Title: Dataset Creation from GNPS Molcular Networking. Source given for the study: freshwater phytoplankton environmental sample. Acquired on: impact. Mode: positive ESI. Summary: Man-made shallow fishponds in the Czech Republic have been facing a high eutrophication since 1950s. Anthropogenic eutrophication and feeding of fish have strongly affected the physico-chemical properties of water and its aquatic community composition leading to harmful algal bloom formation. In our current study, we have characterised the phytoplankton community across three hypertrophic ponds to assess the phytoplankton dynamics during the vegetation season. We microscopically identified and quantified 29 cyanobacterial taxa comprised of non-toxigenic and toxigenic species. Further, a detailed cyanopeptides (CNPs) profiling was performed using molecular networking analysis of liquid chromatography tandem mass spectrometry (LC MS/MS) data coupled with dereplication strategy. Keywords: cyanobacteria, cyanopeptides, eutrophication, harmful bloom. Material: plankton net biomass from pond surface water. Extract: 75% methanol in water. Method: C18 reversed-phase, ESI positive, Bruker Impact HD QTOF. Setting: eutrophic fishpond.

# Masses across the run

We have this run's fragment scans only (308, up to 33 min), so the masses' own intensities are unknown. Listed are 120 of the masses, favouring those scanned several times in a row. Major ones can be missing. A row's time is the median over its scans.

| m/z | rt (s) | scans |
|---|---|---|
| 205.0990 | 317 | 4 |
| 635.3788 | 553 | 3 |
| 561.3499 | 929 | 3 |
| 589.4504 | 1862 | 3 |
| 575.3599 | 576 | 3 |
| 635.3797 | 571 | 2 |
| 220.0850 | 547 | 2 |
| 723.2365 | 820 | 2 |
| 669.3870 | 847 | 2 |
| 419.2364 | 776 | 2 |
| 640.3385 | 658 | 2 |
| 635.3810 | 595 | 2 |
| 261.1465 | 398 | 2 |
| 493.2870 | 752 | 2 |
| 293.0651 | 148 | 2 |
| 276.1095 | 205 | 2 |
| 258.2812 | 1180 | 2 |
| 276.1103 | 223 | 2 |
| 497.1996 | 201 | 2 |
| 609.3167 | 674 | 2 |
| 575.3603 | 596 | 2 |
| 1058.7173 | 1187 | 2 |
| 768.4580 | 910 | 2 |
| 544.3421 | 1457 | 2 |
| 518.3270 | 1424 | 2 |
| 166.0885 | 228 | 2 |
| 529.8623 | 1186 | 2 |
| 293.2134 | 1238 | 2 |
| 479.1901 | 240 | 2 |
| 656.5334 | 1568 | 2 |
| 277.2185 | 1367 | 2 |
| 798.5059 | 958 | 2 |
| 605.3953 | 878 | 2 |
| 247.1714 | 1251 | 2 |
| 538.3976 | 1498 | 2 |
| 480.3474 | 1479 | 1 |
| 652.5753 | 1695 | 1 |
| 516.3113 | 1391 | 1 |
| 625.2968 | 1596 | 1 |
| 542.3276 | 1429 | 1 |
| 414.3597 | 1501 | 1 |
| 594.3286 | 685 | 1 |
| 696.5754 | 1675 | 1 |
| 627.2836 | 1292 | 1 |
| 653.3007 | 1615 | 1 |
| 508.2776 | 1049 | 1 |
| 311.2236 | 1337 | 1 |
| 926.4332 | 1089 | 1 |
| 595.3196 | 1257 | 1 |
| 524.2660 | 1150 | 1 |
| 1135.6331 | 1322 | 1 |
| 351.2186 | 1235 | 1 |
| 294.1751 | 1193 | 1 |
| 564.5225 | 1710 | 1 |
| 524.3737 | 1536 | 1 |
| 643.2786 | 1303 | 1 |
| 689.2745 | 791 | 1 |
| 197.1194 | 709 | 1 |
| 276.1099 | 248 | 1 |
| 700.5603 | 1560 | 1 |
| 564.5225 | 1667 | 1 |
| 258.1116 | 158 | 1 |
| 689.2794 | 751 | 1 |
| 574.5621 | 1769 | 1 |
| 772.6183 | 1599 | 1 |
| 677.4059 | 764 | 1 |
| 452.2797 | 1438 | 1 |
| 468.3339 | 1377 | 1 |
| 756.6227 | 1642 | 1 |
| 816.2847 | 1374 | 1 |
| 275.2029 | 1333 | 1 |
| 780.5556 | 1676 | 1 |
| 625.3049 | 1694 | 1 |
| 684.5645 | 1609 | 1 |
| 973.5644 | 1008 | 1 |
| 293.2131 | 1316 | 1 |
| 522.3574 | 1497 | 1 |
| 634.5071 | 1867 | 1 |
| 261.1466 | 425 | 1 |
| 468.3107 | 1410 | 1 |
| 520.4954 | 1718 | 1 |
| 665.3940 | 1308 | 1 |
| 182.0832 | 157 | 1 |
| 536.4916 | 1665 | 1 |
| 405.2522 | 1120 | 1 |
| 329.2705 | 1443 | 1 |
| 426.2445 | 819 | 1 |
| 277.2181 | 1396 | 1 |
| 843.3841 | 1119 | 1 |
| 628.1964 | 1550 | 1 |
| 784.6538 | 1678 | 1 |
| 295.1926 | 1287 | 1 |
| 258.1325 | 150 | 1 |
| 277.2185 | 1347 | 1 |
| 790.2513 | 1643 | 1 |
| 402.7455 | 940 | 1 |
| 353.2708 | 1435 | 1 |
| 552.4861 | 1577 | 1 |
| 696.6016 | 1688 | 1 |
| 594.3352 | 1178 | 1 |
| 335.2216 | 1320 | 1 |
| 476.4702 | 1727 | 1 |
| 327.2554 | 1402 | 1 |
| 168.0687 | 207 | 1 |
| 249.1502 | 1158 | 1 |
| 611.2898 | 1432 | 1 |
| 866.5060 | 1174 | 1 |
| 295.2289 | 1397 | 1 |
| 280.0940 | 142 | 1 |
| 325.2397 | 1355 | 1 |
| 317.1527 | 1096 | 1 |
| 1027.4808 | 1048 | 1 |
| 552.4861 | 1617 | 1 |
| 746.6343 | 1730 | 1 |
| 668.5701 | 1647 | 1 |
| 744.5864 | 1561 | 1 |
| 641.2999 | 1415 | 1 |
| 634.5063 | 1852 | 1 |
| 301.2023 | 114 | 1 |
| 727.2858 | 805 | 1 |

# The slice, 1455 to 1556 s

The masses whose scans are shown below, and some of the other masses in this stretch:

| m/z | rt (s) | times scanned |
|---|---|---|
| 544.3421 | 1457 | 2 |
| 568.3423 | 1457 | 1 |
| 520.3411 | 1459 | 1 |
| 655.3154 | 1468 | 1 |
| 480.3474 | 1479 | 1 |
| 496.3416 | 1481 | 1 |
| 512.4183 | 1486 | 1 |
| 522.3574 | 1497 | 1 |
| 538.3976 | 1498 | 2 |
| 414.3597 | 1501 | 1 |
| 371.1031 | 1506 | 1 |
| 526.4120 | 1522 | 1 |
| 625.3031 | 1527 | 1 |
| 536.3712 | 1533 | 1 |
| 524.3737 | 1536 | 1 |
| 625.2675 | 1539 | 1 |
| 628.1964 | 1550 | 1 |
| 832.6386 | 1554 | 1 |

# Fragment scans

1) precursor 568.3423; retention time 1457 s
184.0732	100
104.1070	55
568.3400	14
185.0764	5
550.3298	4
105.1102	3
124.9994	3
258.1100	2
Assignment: Fragments are those of a lysophosphatidylcholine. Mass fits LPC 22:6, C30H50NO7P, as [M+H]+.
Annotated peaks:
  104.1070 = C5H14NO+
  184.0732 = C5H15NO4P+
  550.3298 = C30H49NO6P+ loss of H2O
  568.3400 = precursor

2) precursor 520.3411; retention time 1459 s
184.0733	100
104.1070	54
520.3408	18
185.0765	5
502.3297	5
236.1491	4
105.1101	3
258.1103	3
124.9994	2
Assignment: [M+H]+ of LPC 18:2, C26H50NO7P (rule-based lipid annotation). The chain is known only by its carbons and double bonds.
Annotated peaks:
  104.1070 = C5H14NO+
  184.0733 = C5H15NO4P+
  502.3297 = C26H49NO6P+ loss of H2O
  520.3408 = precursor

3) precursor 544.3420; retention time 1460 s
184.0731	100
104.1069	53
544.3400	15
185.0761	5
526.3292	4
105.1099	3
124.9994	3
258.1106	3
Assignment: Fragments are those of a lysophosphatidylcholine. Mass fits LPC 20:4, C28H50NO7P, as [M+H]+.
Annotated peaks:
  104.1069 = C5H14NO+
  184.0731 = C5H15NO4P+
  544.3400 = precursor

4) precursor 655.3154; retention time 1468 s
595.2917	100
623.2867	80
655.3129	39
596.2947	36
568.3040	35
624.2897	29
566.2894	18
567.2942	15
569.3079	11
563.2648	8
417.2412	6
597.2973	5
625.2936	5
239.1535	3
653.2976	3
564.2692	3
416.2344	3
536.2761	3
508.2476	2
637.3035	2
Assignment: C37H43N4O7+; most likely C37H42N4O7 as [M+H]+. No structure assigned. (p = 0.91). Class: Tetrapyrroles and derivatives.
Annotated peaks:
  417.2412 = C28H33O3+
  563.2648 = C34H35N4O4+ loss of C3H8O3
  566.2894 = C36H40NO5+ loss of CH3N3O2
  567.2942 = C34H39N4O4+ loss of C3H4O3
  595.2917 = C35H39N4O5+ loss of C2H4O2
  623.2867 = C36H39N4O6+ loss of CH4O
  655.3129 = precursor
Ranked candidates for C37H42N4O7 [M+H]+:
  C=Cc1c2[nH]c(c1C)C=C1NC(=C(C(=O)C(=O)OC)c3[nH]c(c(C)c3C(=O)OC)C=c3[nH]c(c(C)c3CC)=C2)C(CCC(=O)OC)C1C 0.19
  C=Cc1c(C)c2cc3[nH]c(cc4nc(c(CC(=O)OC)c5nc(cc1[nH]2)C(C)=C5C(=O)OC)C(CCC(=O)OC)C4C)c(C)c3CCO 0.14
  CCC1c2cc3[nH]c4c(c3C)C(=O)C(C(=O)OC)c4c3nc(cc4[nH]c(cc(n2)C1C)c(C(C)=O)c4C)C(C)C3CCC(=O)OCCO 0.03
  something else 0.64

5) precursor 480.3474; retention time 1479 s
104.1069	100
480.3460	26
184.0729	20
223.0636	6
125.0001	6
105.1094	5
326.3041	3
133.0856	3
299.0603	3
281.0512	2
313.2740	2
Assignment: C24H51NO6P+; most likely C24H50NO6P as [M+H]+. No structure assigned. (p = 0.98).
Annotated peaks:
  104.1069 = C5H14NO+
  125.0001 = C2H6O4P+
  184.0729 = C5H15NO4P+
  480.3460 = precursor

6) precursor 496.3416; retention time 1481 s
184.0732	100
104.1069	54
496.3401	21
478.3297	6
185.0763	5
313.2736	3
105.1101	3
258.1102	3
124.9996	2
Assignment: LPC 16:0, C24H50NO7P, [M+H]+; lysophosphatidylcholine by its class-specific fragments.
Annotated peaks:
  104.1069 = C5H14NO+
  184.0732 = C5H15NO4P+
  478.3297 = C24H49NO6P+ loss of H2O
  496.3401 = precursor

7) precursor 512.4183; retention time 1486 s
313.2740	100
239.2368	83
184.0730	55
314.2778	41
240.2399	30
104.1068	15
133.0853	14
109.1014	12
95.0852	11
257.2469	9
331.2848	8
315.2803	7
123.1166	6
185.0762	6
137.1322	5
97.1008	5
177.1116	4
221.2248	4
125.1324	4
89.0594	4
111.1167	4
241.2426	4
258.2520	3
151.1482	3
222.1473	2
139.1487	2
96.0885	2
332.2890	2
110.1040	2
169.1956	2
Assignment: Low-mass fragments fit 123.1166 C9H15+, 109.1014 C8H13+, 104.1068 C5H14NO+, 95.0852 C7H11+. Formula: undetermined. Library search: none.

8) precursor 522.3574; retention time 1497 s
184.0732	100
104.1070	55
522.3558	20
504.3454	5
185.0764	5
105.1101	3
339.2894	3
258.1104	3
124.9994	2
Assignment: LPC 18:1, C26H52NO7P, [M+H]+; lysophosphatidylcholine by its class-specific fragments.
Annotated peaks:
  104.1070 = C5H14NO+
  184.0732 = C5H15NO4P+
  504.3454 = C26H51NO6P+ loss of H2O
  522.3558 = precursor

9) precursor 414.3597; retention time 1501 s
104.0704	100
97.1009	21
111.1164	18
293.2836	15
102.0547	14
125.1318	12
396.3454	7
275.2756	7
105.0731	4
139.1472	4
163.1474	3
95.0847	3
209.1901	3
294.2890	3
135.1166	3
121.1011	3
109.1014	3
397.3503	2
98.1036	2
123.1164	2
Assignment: Composition C24H48NO4+; not identified further. (p = 1.00). Class: Carboxylic acids and derivatives.
Annotated peaks:
  97.1009 = C7H13+
  102.0547 = C4H8NO2+
  104.0704 = C4H10NO2+
  111.1164 = C8H15+
  125.1318 = C9H17+
  293.2836 = C20H37O+
  396.3454 = C24H46NO3+ loss of H2O

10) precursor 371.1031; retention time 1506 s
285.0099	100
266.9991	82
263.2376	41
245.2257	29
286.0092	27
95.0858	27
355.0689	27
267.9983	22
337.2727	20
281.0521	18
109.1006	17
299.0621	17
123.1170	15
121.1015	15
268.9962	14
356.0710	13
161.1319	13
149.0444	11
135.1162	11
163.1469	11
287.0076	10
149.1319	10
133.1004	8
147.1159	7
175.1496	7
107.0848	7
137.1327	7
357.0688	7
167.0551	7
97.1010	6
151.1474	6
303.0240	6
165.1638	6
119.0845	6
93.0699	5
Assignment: Low-mass fragments fit 165.1638 C12H21+, 161.1319 C12H17+, 151.1474 C11H19+, 149.1319 C11H17+, 147.1159 C11H15+, 137.1327 C10H17+, 135.1162 C10H15+, 133.1004 C10H13+, 123.1170 C9H15+, 121.1015 C9H13+, 119.0845 C9H11+, 109.1006 C8H13+, 107.0848 C8H11+, 97.1010 C7H13+, 95.0858 C7H11+, 93.0699 C7H9+. Formula: undetermined. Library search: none.

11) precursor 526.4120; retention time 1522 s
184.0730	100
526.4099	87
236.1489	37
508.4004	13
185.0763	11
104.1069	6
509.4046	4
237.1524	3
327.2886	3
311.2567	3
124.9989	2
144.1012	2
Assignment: [M+H]+ of LDGTS 20:2, C30H55NO6 (rule-based lipid annotation).
Annotated peaks:
  236.1489 = C10H22NO5+
  508.4004 = C30H54NO5+ loss of H2O
  526.4099 = precursor

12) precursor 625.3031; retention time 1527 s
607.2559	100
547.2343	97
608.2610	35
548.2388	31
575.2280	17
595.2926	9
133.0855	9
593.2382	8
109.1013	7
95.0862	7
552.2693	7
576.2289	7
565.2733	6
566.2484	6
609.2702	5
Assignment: Low-mass fragments fit 109.1013 C8H13+, 95.0862 C7H11+. Formula: undetermined. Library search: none.

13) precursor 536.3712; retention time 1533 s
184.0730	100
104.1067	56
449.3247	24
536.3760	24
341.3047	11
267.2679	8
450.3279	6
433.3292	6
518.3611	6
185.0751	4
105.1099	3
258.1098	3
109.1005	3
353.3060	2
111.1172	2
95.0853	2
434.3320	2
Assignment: [M+H]+ of LPC 19:1, C27H54NO7P (rule-based lipid annotation). Double-bond position and branching are not determined.
Annotated peaks:
  104.1067 = C5H14NO+
  184.0730 = C5H15NO4P+
  267.2679 = C18H35O+
  341.3047 = C21H41O3+
  433.3292 = C27H45O4+
  518.3611 = C27H53NO6P+ loss of H2O
  536.3760 = precursor

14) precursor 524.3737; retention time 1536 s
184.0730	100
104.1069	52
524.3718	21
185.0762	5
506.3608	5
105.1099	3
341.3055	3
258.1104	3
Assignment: Lipid: LPC 18:0 (C26H54NO7P, [M+H]+).
Annotated peaks:
  104.1069 = C5H14NO+
  184.0730 = C5H15NO4P+
  506.3608 = C26H53NO6P+ loss of H2O
  524.3718 = precursor

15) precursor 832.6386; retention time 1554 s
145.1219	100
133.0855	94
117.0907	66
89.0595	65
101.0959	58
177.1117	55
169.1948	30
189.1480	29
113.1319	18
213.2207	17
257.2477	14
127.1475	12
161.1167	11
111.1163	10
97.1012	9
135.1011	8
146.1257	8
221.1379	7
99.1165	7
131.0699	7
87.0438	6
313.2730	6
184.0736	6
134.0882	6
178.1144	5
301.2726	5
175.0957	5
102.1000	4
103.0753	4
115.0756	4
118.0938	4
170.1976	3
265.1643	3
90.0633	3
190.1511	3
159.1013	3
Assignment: Likely CCCCCCCCCCCCCCCCOCCOCCOCCOCCOCCOCCOCCOCCOCCOCCOCCOCCOCCO or a close isomer (C42H86O14, [M+NH4]+). (p = 0.70).
Annotated peaks:
  87.0438 = C4H7O2+
  89.0595 = C4H9O2+
  97.1012 = C7H13+
  99.1165 = C7H15+
  101.0959 = C6H13O+
  103.0753 = C5H11O2+
  111.1163 = C8H15+
  113.1319 = C8H17+
  117.0907 = C6H13O2+
  127.1475 = C9H19+
  131.0699 = C6H11O3+
  133.0855 = C6H13O3+
  135.1011 = C6H15O3+
  145.1219 = C8H17O2+
  161.1167 = C8H17O3+
  169.1948 = C12H25+
  175.0957 = C8H15O4+
  177.1117 = C8H17O4+
  189.1480 = C10H21O3+
  213.2207 = C14H29O+
  221.1379 = C10H21O5+
  257.2477 = C16H33O2+
  301.2726 = C18H37O3+
  313.2730 = C19H37O3+

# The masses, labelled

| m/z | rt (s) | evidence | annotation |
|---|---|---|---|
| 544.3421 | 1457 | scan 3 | LPC 20:4, C28H50NO7P [M+H]+ |
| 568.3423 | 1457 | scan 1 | LPC 22:6, C30H50NO7P [M+H]+ |
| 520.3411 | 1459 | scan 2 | LPC 18:2, C26H50NO7P [M+H]+ |
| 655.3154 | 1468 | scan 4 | probably C37H42N4O7 [M+H]+ |
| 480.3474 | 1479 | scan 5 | probably C24H50NO6P [M+H]+ |
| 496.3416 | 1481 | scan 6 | LPC 16:0, C24H50NO7P [M+H]+ |
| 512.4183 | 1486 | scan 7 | no label |
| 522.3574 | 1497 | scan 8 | LPC 18:1, C26H52NO7P [M+H]+ |
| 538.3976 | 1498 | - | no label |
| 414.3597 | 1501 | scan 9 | C24H48NO4+ |
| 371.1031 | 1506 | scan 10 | no label |
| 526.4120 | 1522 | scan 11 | LDGTS 20:2, C30H55NO6 [M+H]+ |
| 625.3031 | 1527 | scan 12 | no label |
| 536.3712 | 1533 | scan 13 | LPC 19:1, C27H54NO7P [M+H]+ |
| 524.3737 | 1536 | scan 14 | LPC 18:0, C26H54NO7P [M+H]+ |
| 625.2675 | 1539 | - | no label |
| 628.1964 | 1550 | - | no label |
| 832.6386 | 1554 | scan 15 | likely CCCCCCCCCCCCCCCCOCCOCCOCCOCCOCCOCCOCCOCCOCCOCCOCCOCCOCCO or an isomer, C42H86O14 [M+NH4]+, usually a lab contaminant |